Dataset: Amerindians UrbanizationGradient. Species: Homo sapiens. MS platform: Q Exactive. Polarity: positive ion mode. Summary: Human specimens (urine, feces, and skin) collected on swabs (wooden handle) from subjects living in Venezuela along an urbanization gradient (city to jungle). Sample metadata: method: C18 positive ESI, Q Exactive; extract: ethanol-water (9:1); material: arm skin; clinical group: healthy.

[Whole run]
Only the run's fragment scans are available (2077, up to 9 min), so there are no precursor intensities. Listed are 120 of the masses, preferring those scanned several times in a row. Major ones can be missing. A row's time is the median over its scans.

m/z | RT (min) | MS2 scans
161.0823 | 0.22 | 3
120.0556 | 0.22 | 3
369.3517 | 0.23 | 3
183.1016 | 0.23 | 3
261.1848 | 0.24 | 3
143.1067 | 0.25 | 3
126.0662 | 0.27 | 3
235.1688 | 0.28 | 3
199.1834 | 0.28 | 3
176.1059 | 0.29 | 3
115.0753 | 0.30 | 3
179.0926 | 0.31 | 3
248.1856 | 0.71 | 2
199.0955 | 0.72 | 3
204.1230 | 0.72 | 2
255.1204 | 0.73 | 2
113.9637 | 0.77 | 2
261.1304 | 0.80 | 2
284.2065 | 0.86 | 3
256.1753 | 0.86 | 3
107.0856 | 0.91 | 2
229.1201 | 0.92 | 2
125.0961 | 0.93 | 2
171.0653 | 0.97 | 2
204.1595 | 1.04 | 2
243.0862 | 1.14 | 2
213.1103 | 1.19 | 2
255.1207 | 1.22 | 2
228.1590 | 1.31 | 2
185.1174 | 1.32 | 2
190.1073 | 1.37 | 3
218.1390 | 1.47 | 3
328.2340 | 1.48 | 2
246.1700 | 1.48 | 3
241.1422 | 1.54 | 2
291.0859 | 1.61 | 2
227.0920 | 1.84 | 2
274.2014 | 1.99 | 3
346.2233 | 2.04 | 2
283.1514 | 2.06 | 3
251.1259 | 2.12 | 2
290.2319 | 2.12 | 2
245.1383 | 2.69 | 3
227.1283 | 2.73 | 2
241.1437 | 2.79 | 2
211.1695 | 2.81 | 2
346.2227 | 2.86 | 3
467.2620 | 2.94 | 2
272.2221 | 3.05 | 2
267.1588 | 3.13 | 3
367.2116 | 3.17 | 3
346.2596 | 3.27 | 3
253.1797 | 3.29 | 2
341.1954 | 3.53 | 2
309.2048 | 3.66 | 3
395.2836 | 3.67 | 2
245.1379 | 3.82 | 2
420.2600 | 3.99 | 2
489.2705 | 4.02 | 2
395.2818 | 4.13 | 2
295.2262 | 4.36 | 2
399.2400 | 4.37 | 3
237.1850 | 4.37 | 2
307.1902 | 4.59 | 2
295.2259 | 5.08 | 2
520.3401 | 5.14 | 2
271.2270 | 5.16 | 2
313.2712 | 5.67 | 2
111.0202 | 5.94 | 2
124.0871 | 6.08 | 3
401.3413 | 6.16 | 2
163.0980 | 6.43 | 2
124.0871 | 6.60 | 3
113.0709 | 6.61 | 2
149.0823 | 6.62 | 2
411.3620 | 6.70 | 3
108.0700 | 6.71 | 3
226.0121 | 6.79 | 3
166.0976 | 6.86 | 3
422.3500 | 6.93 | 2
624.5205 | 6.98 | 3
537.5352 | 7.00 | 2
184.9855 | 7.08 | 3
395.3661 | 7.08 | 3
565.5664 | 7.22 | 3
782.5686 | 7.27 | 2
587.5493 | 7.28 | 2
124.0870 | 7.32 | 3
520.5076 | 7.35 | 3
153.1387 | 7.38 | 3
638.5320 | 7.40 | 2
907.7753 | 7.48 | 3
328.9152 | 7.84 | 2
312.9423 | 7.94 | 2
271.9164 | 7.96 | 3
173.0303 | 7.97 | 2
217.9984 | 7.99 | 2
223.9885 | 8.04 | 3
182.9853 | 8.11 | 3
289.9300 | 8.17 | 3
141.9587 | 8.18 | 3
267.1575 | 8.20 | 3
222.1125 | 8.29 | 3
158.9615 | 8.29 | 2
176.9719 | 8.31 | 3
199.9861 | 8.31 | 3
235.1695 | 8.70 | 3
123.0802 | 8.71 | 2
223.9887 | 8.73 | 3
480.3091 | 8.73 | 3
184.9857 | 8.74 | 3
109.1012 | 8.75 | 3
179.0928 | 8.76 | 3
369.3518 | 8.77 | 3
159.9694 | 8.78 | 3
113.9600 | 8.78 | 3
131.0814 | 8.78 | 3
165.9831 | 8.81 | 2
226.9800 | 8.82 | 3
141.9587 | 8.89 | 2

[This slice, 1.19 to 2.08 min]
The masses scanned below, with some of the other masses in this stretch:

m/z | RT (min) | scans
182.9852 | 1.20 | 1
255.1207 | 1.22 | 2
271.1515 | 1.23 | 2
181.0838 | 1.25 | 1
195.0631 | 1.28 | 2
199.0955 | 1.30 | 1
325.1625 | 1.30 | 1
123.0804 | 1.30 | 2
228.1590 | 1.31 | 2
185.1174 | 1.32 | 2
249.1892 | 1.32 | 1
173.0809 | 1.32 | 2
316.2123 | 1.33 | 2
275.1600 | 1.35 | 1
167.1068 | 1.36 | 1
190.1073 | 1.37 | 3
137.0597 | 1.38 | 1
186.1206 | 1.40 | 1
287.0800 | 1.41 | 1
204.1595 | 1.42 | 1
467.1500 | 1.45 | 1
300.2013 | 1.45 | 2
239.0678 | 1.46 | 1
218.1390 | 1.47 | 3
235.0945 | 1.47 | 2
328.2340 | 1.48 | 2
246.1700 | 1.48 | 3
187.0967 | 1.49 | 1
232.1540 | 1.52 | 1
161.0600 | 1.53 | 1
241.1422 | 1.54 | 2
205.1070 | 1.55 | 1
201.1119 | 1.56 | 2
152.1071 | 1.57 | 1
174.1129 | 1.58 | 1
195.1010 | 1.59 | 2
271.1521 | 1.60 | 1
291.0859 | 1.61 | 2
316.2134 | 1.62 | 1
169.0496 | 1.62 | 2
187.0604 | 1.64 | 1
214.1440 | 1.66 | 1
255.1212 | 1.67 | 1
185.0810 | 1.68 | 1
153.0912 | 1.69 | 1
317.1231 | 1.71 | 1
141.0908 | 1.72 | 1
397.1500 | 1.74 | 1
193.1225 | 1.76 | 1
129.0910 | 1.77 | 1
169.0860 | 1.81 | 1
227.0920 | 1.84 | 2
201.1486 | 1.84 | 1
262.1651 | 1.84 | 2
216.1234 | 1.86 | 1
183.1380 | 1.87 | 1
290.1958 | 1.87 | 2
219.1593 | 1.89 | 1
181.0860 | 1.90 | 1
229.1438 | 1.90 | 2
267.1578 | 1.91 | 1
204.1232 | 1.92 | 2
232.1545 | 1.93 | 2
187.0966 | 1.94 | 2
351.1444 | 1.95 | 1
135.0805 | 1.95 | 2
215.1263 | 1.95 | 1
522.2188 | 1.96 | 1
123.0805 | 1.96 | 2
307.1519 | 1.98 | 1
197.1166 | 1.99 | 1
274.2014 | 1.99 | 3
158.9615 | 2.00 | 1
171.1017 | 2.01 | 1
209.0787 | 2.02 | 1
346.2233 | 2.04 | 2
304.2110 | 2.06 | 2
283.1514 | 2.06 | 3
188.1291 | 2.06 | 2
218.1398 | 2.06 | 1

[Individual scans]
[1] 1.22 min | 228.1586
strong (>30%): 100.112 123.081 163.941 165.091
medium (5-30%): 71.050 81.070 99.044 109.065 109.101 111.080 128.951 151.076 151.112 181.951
Composition C12H22NO3+; not identified further.
Annotated peaks: 165.091 C10H13O2+; 151.112 C10H15O+; 151.076 C9H11O2+; 111.080 C7H11O+; 109.101 C8H13+; 109.065 C7H9O+; 99.044 C5H7O2+; 81.070 C6H9+; 71.050 C4H7O+

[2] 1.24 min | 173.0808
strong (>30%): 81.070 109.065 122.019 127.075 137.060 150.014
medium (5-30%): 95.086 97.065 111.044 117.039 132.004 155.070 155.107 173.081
Composition C8H13O4+; not identified further.
Annotated peaks: 173.081 C8H13O4+ (precursor); 155.070 C8H11O3+; 137.060 C8H9O2+; 127.075 C7H11O2+; 111.044 C6H7O2+; 109.065 C7H9O+; 97.065 C6H9O+; 95.086 C7H11+; 81.070 C6H9+

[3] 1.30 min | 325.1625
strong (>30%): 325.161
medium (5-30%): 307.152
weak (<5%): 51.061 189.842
Composition C15H26NaO6+; not identified further.
Annotated peaks: 325.161 C15H26NaO6+ (precursor); 307.152 C15H24NaO5+

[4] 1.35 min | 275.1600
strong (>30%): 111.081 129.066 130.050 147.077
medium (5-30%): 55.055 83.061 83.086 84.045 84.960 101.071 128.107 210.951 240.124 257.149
Ion C12H23N2O5+, likely [M+H]+ of C12H22N2O5; structure open. Class: Carboxylic acids and derivatives.
Annotated peaks: 257.149 C12H21N2O4+; 240.124 C12H18NO4+; 147.077 C5H11N2O3+; 130.050 C5H8NO3+; 129.066 C5H9N2O2+; 128.107 C7H14NO+; 111.081 C7H11O+; 101.071 C4H9N2O+; 84.045 C4H6NO+; 83.086 C6H11+; 83.061 C4H7N2+; 55.055 C4H7+

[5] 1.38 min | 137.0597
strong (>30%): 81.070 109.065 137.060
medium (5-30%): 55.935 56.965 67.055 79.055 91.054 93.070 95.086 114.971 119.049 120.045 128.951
Composition C8H9O2+; not identified further.
Annotated peaks: 137.060 C8H9O2+ (precursor); 119.049 C8H7O+; 109.065 C7H9O+; 93.070 C7H9+; 91.054 C7H7+; 81.070 C6H9+; 79.055 C6H7+; 67.055 C5H7+

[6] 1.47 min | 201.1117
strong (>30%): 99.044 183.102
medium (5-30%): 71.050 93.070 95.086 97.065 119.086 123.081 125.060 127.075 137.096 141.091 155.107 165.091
Composition C10H17O4+; not identified further.
Annotated peaks: 183.102 C10H15O3+; 165.091 C10H13O2+; 155.107 C9H15O2+; 141.091 C8H13O2+; 137.096 C9H13O+; 127.075 C7H11O2+; 125.060 C7H9O2+; 119.086 C9H11+; 99.044 C5H7O2+; 97.065 C6H9O+; 95.086 C7H11+; 93.070 C7H9+; 71.050 C4H7O+

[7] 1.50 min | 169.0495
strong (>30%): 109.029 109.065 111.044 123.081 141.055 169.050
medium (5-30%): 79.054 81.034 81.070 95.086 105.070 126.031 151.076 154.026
Ion C8H9O4+, likely [M+H]+ of C8H8O4; structure open.
Chance of each structure for C8H8O4 [M+H]+: 2,6-Dimethoxyquinone, COC1=CC(=O)C=C(OC)C1=O 0.18; 2,5-Dimethoxy-1,4-benzoquinone, COC1=CC(=O)C(OC)=CC1=O 0.14; 4,5-dimethoxycyclohexa-3,5-diene-1,2-dione, COC1=CC(=O)C(=O)C=C1OC 0.05; 3,5-dimethoxycyclohexa-3,5-diene-1,2-dione, COC1=CC(=O)C(=O)C(OC)=C1 0.04; none of these 0.59
Annotated peaks: 169.050 C8H9O4+ (precursor); 141.055 C7H9O3+; 126.031 C6H6O3+•; 111.044 C6H7O2+; 109.029 C6H5O2+; 81.070 C6H9+; 81.034 C5H5O+; 79.054 C6H7+

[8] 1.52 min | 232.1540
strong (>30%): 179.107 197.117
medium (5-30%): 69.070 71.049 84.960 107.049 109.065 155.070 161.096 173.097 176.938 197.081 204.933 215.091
Ion C11H22NO4+, likely [M+NH4]+ of C11H18O4; structure open.
Annotated peaks: 197.117 C11H17O3+; 179.107 C11H15O2+; 161.096 C11H13O+; 155.070 C8H11O3+; 109.065 C7H9O+; 107.049 C7H7O+; 71.049 C4H7O+; 69.070 C5H9+

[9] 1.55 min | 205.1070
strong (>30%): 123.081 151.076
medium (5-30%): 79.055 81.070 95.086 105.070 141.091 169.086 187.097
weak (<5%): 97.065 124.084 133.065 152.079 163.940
Ion C9H17O5+, likely [M+H]+ of C9H16O5; structure open.
Annotated peaks: 187.097 C9H15O4+; 169.086 C9H13O3+; 151.076 C9H11O2+; 141.091 C8H13O2+; 105.070 C8H9+; 95.086 C7H11+; 81.070 C6H9+; 79.055 C6H7+

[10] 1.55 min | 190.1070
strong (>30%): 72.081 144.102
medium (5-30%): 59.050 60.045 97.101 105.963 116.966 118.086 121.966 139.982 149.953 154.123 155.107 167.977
Composition C8H16NO4+; not identified further.
Annotated peaks: 144.102 C7H14NO2+; 118.086 C5H12NO2+; 97.101 C7H13+; 72.081 C4H10N+; 60.045 C2H6NO+; 59.050 C3H7O+

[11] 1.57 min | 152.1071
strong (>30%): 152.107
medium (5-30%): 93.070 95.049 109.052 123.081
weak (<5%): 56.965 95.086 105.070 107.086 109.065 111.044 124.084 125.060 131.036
Ion C9H14NO+, likely [M+H]+ of C9H13NO; structure open.
Annotated peaks: 152.107 C9H14NO+ (precursor); 109.065 C7H9O+; 109.052 C6H7NO+•; 107.086 C8H11+; 105.070 C8H9+; 95.086 C7H11+; 95.049 C6H7O+; 93.070 C7H9+

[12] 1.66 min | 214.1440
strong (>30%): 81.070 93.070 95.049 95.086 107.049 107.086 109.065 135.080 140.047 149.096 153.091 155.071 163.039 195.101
Ion C11H20NO3+, likely [M+NH4]+ of C11H16O3; structure open.
Annotated peaks: 155.071 C8H11O3+; 153.091 C9H13O2+; 149.096 C10H13O+; 140.047 C7H8O3+•; 135.080 C9H11O+; 109.065 C7H9O+; 107.086 C8H11+; 107.049 C7H7O+; 95.086 C7H11+; 95.049 C6H7O+; 93.070 C7H9+; 81.070 C6H9+

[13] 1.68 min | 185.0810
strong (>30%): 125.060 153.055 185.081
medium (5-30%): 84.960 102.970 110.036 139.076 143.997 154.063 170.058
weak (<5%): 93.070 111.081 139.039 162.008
[M+H]+ of C9H12O4. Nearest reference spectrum 3,4,5-Trimethoxyphenol, COc1cc(O)cc(OC)c1OC; the fit is partial, so an isomer is as likely.
Annotated peaks: 185.081 C9H13O4+ (precursor); 154.063 C8H10O3+•; 153.055 C8H9O3+; 139.039 C7H7O3+; 125.060 C7H9O2+

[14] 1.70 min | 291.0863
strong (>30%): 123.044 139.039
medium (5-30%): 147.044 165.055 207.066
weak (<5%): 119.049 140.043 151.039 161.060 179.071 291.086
Putatively epicatechin (C15H14O6, [M+H]+): Oc1cc(O)c2c(c1)OC(c1ccc(O)c(O)c1)C(O)C2 Alternative with the same formula: 3`,4,4`,5,7-Pentahydroxyflavan (Oc1cc(O)c2c(c1)OC(c1ccc(O)c(O)c1)CC2O).
Annotated peaks: 291.086 C15H15O6+ (precursor); 207.066 C11H11O4+; 179.071 C10H11O3+; 165.055 C9H9O3+; 161.060 C10H9O2+; 151.039 C8H7O3+; 147.044 C9H7O2+; 139.039 C7H7O3+; 123.044 C7H7O2+; 119.049 C8H7O+

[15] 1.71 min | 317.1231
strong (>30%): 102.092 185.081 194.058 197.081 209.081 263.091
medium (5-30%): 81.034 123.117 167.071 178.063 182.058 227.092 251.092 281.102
Ion C14H21O8+, likely [M+H]+ of C14H20O8; structure open.
Annotated peaks: 281.102 C14H17O6+; 263.091 C14H15O5+; 251.092 C13H15O5+; 227.092 C11H15O5+; 209.081 C11H13O4+; 197.081 C10H13O4+; 194.058 C10H10O4+•; 185.081 C9H13O4+; 182.058 C9H10O4+•; 178.063 C10H10O3+•; 167.071 C9H11O3+; 123.117 C9H15+; 81.034 C5H5O+

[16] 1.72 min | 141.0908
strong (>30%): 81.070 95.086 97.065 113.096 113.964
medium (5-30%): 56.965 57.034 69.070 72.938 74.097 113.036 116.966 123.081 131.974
Composition C8H13O2+; not identified further.
Annotated peaks: 113.096 C7H13O+; 97.065 C6H9O+; 95.086 C7H11+; 81.070 C6H9+; 69.070 C5H9+; 57.034 C3H5O+

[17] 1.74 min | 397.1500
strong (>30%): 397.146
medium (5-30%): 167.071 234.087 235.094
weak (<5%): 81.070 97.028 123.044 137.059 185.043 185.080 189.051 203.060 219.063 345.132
Ion C17H26NaO9+, likely [M+Na]+ of C17H26O9; structure open.
Chance of each structure for C17H26O9 [M+Na]+: Dihydrosyringin, COc1cc(CCCO)cc(OC)c1OC1OC(CO)C(O)C(O)C1O 0.23; none of these 0.77
Annotated peaks: 397.146 C17H26NaO9+ (precursor); 235.094 C11H16NaO4+; 234.087 C11H15NaO4+•; 185.080 C9H13O4+; 185.043 C6H10NaO5+; 167.071 C9H11O3+

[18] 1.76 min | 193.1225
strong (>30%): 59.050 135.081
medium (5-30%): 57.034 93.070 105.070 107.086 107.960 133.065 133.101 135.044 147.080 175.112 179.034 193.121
Composition C12H17O2+; not identified further.
Annotated peaks: 193.121 C12H17O2+ (precursor); 175.112 C12H15O+; 147.080 C10H11O+; 135.081 C9H11O+; 135.044 C8H7O2+; 133.065 C9H9O+; 107.086 C8H11+; 105.070 C8H9+; 93.070 C7H9+; 59.050 C3H7O+; 57.034 C3H5O+

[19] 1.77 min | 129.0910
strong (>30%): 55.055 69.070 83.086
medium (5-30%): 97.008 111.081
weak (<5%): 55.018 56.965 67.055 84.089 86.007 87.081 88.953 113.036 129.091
Ion C7H13O2+, likely [M+H]+ of C7H12O2; structure open.
Chance of each structure for C7H12O2 [M+H]+: CCC1CCCC(=O)O1 0.04; 4-butan-2-yloxetan-2-one, CCC(C)C1CC(=O)O1 0.04; CC1CCC(=O)OC1C 0.04; none of these 0.88
Annotated peaks: 129.091 C7H13O2+ (precursor); 111.081 C7H11O+; 83.086 C6H11+; 69.070 C5H9+; 55.055 C4H7+; 55.018 C3H3O+

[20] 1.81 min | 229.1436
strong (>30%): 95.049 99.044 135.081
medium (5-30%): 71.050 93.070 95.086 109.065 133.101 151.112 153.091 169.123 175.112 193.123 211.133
Ion C12H21O4+, likely [M+H]+ of C12H20O4; structure open.
Annotated peaks: 211.133 C12H19O3+; 193.123 C12H17O2+; 175.112 C12H15O+; 169.123 C10H17O2+; 153.091 C9H13O2+; 151.112 C10H15O+; 135.081 C9H11O+; 109.065 C7H9O+; 99.044 C5H7O2+; 95.086 C7H11+; 95.049 C6H7O+; 93.070 C7H9+; 71.050 C4H7O+

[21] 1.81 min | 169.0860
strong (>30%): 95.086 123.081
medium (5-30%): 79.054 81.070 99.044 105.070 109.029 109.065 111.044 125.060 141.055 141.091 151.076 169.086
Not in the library, but it fragments like Terrein (CCCC1CC(=O)C(=O)C1=O) offset by +14.0157 = +CH2. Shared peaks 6, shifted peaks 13. Likely C9H12O3, observed as [M+H]+. The link is tentative.
Annotated peaks: 169.086 C9H13O3+ (precursor); 151.076 C9H11O2+; 141.091 C8H13O2+; 125.060 C7H9O2+; 111.044 C6H7O2+; 109.065 C7H9O+; 109.029 C6H5O2+; 105.070 C8H9+; 99.044 C5H7O2+; 95.086 C7H11+; 81.070 C6H9+; 79.054 C6H7+

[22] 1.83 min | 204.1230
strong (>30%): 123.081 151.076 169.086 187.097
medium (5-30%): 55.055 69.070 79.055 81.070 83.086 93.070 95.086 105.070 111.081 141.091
Ion C9H18NO4+, likely [M+NH4]+ of C9H14O4; structure open.
Annotated peaks: 187.097 C9H15O4+; 169.086 C9H13O3+; 151.076 C9H11O2+; 141.091 C8H13O2+; 111.081 C7H11O+; 105.070 C8H9+; 95.086 C7H11+; 93.070 C7H9+; 83.086 C6H11+; 81.070 C6H9+; 79.055 C6H7+; 69.070 C5H9+; 55.055 C4H7+

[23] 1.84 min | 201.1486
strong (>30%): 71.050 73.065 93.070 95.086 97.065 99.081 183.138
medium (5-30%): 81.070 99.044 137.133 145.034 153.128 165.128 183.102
Composition C11H21O3+; not identified further.
Annotated peaks: 183.138 C11H19O2+; 165.128 C11H17O+; 153.128 C10H17O+; 137.133 C10H17+; 99.081 C6H11O+; 99.044 C5H7O2+; 97.065 C6H9O+; 95.086 C7H11+; 93.070 C7H9+; 81.070 C6H9+; 73.065 C4H9O+; 71.050 C4H7O+

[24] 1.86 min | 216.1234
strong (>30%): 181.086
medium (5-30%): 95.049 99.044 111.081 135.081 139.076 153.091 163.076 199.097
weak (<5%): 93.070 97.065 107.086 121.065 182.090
Ion C10H18NO4+, likely [M+NH4]+ of C10H14O4; structure open.
Chance of each structure for C10H14O4 [M+NH4]+: 1-(2-methyl-5-oxooxolan-2-yl)pentane-1,4-dione, CC(=O)CCC(=O)C1(C)CCC(=O)O1 0.15; 5-methyl-5-[(5-oxooxolan-2-yl)methyl]oxolan-2-one, CC1(CC2CCC(=O)O2)CCC(=O)O1 0.03; none of these 0.82
Annotated peaks: 199.097 C10H15O4+; 181.086 C10H13O3+; 163.076 C10H11O2+; 153.091 C9H13O2+; 139.076 C8H11O2+; 135.081 C9H11O+; 111.081 C7H11O+; 99.044 C5H7O2+; 97.065 C6H9O+; 95.049 C6H7O+; 93.070 C7H9+

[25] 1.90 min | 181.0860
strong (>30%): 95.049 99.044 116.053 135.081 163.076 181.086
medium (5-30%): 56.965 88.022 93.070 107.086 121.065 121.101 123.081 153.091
Appears at about the same time as scan 24, and the two masses fit one molecule, C10H14O4, as [M+NH4]+ there and [M+H-H2O]+ here. The ion is then C10H13O3+.
Annotated peaks: 181.086 C10H13O3+ (precursor); 163.076 C10H11O2+; 153.091 C9H13O2+; 135.081 C9H11O+; 121.065 C8H9O+; 107.086 C8H11+; 99.044 C5H7O2+; 95.049 C6H7O+; 93.070 C7H9+

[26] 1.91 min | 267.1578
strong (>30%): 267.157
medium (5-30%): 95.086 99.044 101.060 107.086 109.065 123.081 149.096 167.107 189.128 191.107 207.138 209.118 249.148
Composition C15H23O4+; not identified further.
Annotated peaks: 267.157 C15H23O4+ (precursor); 249.148 C15H21O3+; 209.118 C12H17O3+; 207.138 C13H19O2+; 191.107 C12H15O2+; 189.128 C13H17O+; 167.107 C10H15O2+; 149.096 C10H13O+; 109.065 C7H9O+; 107.086 C8H11+; 101.060 C5H9O2+; 99.044 C5H7O2+; 95.086 C7H11+

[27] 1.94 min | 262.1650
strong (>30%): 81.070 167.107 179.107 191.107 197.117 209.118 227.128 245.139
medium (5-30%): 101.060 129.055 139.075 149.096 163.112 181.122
Ion C12H24NO5+, likely [M+NH4]+ of C12H20O5; structure open.
Annotated peaks: 245.139 C12H21O5+; 227.128 C12H19O4+; 209.118 C12H17O3+; 197.117 C11H17O3+; 191.107 C12H15O2+; 181.122 C11H17O2+; 179.107 C11H15O2+; 167.107 C10H15O2+; 163.112 C11H15O+; 149.096 C10H13O+; 139.075 C8H11O2+; 129.055 C6H9O3+; 101.060 C5H9O2+; 81.070 C6H9+

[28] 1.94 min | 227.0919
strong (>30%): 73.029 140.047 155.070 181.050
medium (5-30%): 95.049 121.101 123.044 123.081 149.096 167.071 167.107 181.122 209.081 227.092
Ion C11H15O5+, likely [M+H]+ of C11H14O5; structure open.
Chance of each structure for C11H14O5 [M+H]+: COc1cc(C(=O)CCO)cc(OC)c1O 0.44; COc1cc(C(=O)CCO)cc(CO)c1O 0.03; none of these 0.53
Annotated peaks: 227.092 C11H15O5+ (precursor); 209.081 C11H13O4+; 181.050 C9H9O4+; 167.071 C9H11O3+; 155.070 C8H11O3+; 149.096 C10H13O+; 140.047 C7H8O3+•; 123.044 C7H7O2+; 95.049 C6H7O+; 73.029 C3H5O2+

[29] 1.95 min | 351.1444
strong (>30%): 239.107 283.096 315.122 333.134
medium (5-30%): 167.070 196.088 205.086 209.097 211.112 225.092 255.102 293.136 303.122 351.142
Best formula C18H22O7 as [M+H]+; not identified further.
Annotated peaks: 351.142 C18H23O7+ (precursor); 333.134 C18H21O6+; 315.122 C18H19O5+; 303.122 C17H19O5+; 283.096 C17H15O4+; 255.102 C16H15O3+; 239.107 C16H15O2+; 225.092 C15H13O2+; 211.112 C15H15O+; 209.097 C15H13O+; 205.086 C12H13O3+; 196.088 C14H12O+•; 167.070 C9H11O3+

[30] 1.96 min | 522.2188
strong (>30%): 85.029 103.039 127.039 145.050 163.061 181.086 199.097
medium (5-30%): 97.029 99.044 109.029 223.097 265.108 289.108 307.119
Ion C22H36NO13+, likely [M+NH4]+ of C22H32O13; structure open.
Annotated peaks: 265.108 C14H17O5+; 223.097 C12H15O4+; 199.097 C10H15O4+; 181.086 C10H13O3+; 163.061 C6H11O5+; 145.050 C6H9O4+; 127.039 C6H7O3+; 109.029 C6H5O2+; 103.039 C4H7O3+; 99.044 C5H7O2+; 97.029 C5H5O2+; 85.029 C4H5O2+

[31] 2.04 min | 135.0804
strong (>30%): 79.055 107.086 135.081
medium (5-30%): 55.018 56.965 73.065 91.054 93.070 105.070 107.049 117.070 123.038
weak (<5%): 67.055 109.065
Composition C9H11O+; not identified further.
Annotated peaks: 135.081 C9H11O+ (precursor); 117.070 C9H9+; 109.065 C7H9O+; 107.086 C8H11+; 107.049 C7H7O+; 105.070 C8H9+; 93.070 C7H9+; 91.054 C7H7+; 79.055 C6H7+; 67.055 C5H7+; 55.018 C3H3O+

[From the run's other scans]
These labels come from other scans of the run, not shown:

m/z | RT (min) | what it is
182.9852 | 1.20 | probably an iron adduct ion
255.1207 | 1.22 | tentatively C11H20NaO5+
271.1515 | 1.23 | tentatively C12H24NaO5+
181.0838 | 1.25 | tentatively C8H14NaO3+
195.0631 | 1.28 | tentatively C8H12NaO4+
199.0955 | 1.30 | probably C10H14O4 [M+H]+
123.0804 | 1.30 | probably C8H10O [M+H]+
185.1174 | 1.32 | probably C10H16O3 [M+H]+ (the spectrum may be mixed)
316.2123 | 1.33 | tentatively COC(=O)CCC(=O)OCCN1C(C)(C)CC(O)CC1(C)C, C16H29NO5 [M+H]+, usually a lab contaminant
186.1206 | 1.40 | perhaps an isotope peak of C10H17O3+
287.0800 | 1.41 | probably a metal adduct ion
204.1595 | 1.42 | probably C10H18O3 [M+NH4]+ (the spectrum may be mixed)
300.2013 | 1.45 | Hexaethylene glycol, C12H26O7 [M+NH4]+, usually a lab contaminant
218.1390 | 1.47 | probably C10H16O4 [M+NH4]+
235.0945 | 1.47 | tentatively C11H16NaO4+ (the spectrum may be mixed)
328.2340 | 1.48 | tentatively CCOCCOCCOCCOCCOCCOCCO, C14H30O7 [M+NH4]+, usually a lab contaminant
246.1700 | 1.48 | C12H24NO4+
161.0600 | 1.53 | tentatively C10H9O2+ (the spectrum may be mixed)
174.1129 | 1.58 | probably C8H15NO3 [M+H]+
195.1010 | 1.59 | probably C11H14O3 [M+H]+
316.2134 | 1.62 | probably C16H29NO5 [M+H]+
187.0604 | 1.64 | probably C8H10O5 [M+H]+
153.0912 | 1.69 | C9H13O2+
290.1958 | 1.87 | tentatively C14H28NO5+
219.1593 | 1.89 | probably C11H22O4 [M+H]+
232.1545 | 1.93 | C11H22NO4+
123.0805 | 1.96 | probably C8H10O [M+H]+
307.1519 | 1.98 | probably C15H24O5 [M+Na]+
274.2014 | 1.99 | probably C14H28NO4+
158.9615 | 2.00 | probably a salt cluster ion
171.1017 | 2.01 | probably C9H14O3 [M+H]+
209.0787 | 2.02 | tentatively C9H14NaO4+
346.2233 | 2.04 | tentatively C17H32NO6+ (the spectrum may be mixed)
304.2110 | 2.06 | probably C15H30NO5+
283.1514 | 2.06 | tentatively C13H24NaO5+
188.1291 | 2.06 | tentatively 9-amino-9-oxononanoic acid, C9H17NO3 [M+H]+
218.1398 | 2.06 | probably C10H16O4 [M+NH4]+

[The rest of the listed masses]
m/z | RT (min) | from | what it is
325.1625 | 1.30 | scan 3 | C15H26NaO6+
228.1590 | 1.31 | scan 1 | C12H22NO3+
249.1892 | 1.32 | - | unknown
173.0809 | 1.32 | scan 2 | C8H13O4+
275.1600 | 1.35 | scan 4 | probably C12H22N2O5 [M+H]+
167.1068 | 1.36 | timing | probably [M+H-H2O]+ of the molecule that gives 185.1174 (C10H16O3)
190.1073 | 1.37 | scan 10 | C8H16NO4+
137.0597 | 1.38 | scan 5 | C8H9O2+
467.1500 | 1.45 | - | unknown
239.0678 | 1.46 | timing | probably [M+K]+ of the molecule that gives 218.1390 (C10H16O4)
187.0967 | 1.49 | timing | probably [M+H-H2O]+ of the molecule that gives 205.1070 (C9H16O5)
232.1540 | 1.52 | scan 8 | probably C11H18O4 [M+NH4]+
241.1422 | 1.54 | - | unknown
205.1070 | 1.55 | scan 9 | probably C9H16O5 [M+H]+
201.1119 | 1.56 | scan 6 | C10H17O4+
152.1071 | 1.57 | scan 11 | probably C9H13NO [M+H]+
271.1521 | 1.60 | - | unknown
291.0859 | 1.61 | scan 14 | putatively epicatechin or an isomer, C15H14O6 [M+H]+
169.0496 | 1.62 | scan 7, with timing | probably [M+H-H2O]+ of the molecule that gives 187.0604 (C8H10O5)
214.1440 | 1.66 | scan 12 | probably C11H16O3 [M+NH4]+
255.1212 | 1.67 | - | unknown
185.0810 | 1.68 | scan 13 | tentatively 3,4,5-Trimethoxyphenol or an isomer, C9H12O4 [M+H]+
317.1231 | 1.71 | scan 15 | probably C14H20O8 [M+H]+
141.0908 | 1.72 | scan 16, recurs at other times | C8H13O2+ (perhaps background, or a peak's tail)
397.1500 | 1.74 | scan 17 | probably C17H26O9 [M+Na]+
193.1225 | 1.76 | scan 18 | C12H17O2+
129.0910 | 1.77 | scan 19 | probably C7H12O2 [M+H]+
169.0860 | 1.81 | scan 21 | probably C9H12O3 [M+H]+
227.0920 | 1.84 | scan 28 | probably C11H14O5 [M+H]+
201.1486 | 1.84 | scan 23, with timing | probably [M+H-H2O]+ of the molecule that gives 219.1593 (C11H22O4)
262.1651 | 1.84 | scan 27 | probably C12H20O5 [M+NH4]+
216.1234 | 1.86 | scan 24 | probably C10H14O4 [M+NH4]+
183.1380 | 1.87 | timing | probably [M+H-2H2O]+ of the molecule that gives 219.1593 (C11H22O4)
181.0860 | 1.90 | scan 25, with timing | probably [M+H-H2O]+ of the molecule that gives 216.1234 (C10H14O4)
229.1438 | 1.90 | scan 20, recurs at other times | probably C12H20O4 [M+H]+ (perhaps background, or a peak's tail)
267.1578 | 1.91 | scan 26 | C15H23O4+
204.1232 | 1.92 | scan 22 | probably C9H14O4 [M+NH4]+
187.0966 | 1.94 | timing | probably [M+H]+ of the molecule that gives 204.1232 (C9H14O4)
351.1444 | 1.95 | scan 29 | probably C18H22O7 [M+H]+
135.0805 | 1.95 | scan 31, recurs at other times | C9H11O+ (perhaps background, or a peak's tail)
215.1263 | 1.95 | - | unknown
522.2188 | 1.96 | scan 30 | probably C22H32O13 [M+NH4]+
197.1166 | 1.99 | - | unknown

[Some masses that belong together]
- At 1.32 min, 2 masses probably come from one molecule, C10H16O3: 185.1174 [M+H]+ and 167.1068 [M+H-H2O]+.
- At 1.47 min, 2 masses probably come from one molecule, C10H16O4: 218.1390 [M+NH4]+ and 239.0678 [M+K]+.
- At 1.55 min, 2 masses probably come from one molecule, C9H16O5: 205.1070 [M+H]+ and 187.0967 [M+H-H2O]+.
- At 1.64 min, 2 masses probably come from one molecule, C8H10O5: 187.0604 [M+H]+ and 169.0496 [M+H-H2O]+.
- At 1.86 min, 2 masses probably come from one molecule, C10H14O4: 216.1234 [M+NH4]+ and 181.0860 [M+H-H2O]+.
- At 1.89 min, 3 masses probably come from one molecule, C11H22O4: 219.1593 [M+H]+, 201.1486 [M+H-H2O]+ and 183.1380 [M+H-2H2O]+.
- At 1.92 min, 2 masses probably come from one molecule, C9H14O4: 204.1232 [M+NH4]+ and 187.0966 [M+H]+.